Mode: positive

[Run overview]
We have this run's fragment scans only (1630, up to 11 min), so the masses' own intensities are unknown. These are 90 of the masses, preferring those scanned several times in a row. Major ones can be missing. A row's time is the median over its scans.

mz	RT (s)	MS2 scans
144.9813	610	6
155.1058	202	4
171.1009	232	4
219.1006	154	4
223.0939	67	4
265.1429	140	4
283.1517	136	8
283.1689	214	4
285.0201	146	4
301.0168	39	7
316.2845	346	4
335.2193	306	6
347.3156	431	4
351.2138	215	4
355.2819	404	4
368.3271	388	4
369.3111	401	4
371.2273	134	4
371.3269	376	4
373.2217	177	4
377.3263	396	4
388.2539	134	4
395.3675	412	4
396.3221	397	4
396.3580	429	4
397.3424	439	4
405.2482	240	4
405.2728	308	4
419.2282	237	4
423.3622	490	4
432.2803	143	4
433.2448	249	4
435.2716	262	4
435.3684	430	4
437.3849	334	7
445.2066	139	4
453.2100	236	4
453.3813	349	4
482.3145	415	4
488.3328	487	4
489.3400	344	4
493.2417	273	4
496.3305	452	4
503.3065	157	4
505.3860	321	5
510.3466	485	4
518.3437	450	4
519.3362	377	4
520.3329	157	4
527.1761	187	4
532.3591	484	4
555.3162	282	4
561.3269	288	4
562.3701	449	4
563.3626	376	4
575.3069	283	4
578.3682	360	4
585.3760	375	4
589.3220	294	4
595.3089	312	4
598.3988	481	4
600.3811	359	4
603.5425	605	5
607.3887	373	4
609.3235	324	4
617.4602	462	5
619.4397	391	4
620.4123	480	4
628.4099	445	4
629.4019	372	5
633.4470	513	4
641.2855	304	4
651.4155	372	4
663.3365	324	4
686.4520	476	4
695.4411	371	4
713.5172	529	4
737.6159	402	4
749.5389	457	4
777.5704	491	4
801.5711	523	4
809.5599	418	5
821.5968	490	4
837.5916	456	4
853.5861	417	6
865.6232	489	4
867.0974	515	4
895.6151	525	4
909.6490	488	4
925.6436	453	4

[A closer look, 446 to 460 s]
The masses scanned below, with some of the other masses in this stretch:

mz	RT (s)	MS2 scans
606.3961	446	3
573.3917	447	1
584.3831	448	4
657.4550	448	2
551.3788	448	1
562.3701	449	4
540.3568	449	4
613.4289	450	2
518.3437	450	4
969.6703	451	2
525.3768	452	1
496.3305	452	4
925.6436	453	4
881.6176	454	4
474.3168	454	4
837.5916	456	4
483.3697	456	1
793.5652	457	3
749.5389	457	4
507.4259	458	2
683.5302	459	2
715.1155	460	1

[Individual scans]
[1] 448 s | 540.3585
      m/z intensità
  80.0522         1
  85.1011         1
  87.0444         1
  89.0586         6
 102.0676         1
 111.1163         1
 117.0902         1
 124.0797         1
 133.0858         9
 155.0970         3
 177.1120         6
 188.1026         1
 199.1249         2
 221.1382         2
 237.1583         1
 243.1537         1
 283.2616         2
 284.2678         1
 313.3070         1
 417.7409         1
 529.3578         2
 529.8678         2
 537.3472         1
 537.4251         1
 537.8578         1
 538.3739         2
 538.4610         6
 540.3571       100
Ion formula probably C28H52NaO8+. The selected precursor is its M+1 isotope peak.

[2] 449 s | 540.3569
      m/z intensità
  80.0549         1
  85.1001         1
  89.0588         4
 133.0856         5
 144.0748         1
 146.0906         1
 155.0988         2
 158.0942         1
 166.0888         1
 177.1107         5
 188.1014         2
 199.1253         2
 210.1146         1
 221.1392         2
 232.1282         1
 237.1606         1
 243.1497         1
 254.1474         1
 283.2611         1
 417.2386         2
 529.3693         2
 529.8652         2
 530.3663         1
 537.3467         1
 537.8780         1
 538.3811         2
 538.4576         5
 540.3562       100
Small ions: 133.0856 C6H13O3+, 89.0588 C4H9O2+. No formula scored well. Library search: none.

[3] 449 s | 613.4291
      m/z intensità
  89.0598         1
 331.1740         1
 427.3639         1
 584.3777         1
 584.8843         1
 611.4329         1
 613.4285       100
The ion is C32H62NaO9+. A better scan would help confirm this.

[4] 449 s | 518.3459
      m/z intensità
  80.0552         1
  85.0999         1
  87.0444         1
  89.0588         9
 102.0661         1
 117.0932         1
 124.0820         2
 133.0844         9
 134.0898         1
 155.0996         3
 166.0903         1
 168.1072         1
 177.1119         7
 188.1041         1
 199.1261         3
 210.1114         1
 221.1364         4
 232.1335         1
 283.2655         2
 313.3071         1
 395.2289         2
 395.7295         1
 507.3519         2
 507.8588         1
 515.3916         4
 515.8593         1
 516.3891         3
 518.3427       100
Small ions: 102.0661 C3H8N3O+, 87.0444 C4H7O2+. No formula scored well. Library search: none.

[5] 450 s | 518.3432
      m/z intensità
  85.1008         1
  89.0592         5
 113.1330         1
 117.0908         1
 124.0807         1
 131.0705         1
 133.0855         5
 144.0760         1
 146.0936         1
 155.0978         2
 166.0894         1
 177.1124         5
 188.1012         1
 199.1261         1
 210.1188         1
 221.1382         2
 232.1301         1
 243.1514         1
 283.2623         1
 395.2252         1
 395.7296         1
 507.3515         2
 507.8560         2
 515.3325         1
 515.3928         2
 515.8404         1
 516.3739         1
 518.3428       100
Small ions: 144.0760 C5H10N3O2+, 133.0855 C6H13O3+, 131.0705 C6H11O3+, 117.0908 C6H13O2+, 113.1330 C8H17+, 89.0592 C4H9O2+, 85.1008 C6H13+. No formula scored well. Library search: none.

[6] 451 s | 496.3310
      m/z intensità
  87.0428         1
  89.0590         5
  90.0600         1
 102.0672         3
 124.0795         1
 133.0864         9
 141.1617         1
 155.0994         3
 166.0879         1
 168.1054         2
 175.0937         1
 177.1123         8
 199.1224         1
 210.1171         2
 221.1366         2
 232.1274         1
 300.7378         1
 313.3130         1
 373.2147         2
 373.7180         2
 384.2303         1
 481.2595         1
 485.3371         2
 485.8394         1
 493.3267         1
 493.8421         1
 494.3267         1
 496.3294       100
Small ions: 133.0864 C6H13O3+, 89.0590 C4H9O2+. No formula scored well. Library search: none.

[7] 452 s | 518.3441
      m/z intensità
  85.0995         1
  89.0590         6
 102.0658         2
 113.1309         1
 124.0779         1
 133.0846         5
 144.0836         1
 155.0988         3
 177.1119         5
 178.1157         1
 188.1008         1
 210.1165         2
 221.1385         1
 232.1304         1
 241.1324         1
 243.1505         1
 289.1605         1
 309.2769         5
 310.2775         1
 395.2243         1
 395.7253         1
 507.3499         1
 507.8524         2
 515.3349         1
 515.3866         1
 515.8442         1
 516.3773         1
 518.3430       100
Small ions: 102.0658 C3H8N3O+, 89.0590 C4H9O2+. No formula scored well. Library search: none.

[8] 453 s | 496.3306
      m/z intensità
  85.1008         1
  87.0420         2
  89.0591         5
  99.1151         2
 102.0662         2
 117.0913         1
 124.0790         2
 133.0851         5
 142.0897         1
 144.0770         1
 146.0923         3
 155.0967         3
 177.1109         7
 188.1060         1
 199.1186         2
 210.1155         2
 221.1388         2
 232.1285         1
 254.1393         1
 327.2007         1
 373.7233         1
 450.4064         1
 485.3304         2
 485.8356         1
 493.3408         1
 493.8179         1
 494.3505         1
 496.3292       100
Small ions: 146.0923 C5H12N3O2+, 117.0913 C6H13O2+, 89.0591 C4H9O2+, 85.1008 C6H13+. No formula scored well. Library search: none.

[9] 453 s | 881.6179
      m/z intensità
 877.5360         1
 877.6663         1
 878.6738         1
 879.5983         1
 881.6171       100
Ion formula probably C44H90NaO15+. This ion alone may not settle the call.

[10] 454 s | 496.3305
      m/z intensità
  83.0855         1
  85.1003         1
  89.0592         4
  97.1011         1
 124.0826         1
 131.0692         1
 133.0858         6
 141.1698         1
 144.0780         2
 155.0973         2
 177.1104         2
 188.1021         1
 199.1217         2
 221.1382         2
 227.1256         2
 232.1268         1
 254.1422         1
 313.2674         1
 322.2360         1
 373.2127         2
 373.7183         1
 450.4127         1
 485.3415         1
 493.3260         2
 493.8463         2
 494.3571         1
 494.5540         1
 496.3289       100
Small ions: 133.0858 C6H13O3+, 97.1011 C7H13+, 89.0592 C4H9O2+, 85.1003 C6H13+, 83.0855 C6H11+. No formula scored well. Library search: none.

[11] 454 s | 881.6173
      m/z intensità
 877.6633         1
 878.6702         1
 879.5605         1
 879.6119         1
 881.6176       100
Ion formula probably C44H90NaO15+. This ion alone may not settle the call.

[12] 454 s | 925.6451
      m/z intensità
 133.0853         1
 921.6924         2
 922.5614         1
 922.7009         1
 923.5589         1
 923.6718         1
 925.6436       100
Ion formula probably C46H94NaO16+. This ion alone may not settle the call.

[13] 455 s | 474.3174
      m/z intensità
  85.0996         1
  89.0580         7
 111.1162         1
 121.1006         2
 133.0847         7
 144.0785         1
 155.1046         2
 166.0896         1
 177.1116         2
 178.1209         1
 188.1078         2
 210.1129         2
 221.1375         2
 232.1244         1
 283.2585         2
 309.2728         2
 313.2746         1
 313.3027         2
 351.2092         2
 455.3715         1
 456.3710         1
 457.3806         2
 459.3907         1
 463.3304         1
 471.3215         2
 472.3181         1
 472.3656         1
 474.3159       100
Small ions: 121.1006 C9H13+, 111.1162 C8H15+. No formula scored well. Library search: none.

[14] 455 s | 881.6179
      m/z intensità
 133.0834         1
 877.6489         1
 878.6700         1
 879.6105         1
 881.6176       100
Ion formula probably C44H90NaO15+. This ion alone may not settle the call.

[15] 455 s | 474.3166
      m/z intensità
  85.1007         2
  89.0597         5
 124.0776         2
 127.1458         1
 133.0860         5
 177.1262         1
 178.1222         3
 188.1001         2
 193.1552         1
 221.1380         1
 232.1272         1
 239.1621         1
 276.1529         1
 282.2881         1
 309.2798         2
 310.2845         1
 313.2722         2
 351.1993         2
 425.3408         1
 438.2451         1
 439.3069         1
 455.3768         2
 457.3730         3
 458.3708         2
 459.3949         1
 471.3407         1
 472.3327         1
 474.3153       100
Small ions: 133.0860 C6H13O3+, 89.0597 C4H9O2+, 85.1007 C6H13+. No formula scored well. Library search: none.

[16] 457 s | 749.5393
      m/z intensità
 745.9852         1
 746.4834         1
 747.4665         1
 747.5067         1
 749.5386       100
Ion formula probably C38H78NaO12+. This ion alone may not settle the call.

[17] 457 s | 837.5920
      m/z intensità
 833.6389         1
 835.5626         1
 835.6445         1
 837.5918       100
Ion formula probably C42H86NaO14+. This ion alone may not settle the call.

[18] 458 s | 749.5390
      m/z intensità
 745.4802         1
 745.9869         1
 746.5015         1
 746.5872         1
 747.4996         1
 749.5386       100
Ion formula probably C38H78NaO12+. This ion alone may not settle the call.

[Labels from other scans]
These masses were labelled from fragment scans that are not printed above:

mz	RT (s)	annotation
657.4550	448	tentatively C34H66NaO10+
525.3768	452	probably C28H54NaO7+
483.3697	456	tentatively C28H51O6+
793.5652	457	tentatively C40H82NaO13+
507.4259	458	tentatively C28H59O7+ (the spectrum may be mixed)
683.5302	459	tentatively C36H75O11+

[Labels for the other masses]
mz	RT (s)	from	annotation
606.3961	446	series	probably a PEG-type polymer or detergent, in a series 44.026 Da apart in neutral mass
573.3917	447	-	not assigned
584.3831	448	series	probably a PEG-type polymer or detergent, in a series 44.026 Da apart in neutral mass
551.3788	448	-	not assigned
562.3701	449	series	probably a PEG-type polymer or detergent, in a series 44.026 Da apart in neutral mass
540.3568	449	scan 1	perhaps an isotope peak of C28H52NaO8+, in a PEG-type series, so probably a contaminant
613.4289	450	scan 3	probably C32H62NaO9+
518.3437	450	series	probably a PEG-type polymer or detergent, in a series 44.026 Da apart in neutral mass
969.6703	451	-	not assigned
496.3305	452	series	probably a PEG-type polymer or detergent, in a series 44.026 Da apart in neutral mass
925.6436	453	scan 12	tentatively C46H94NaO16+
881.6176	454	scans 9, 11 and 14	tentatively C44H90NaO15+
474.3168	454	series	probably a PEG-type polymer or detergent, in a series 44.026 Da apart in neutral mass
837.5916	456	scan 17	tentatively C42H86NaO14+
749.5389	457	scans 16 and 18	tentatively C38H78NaO12+
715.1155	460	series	probably a PEG-type polymer or detergent, in a series 44.026 Da apart in neutral mass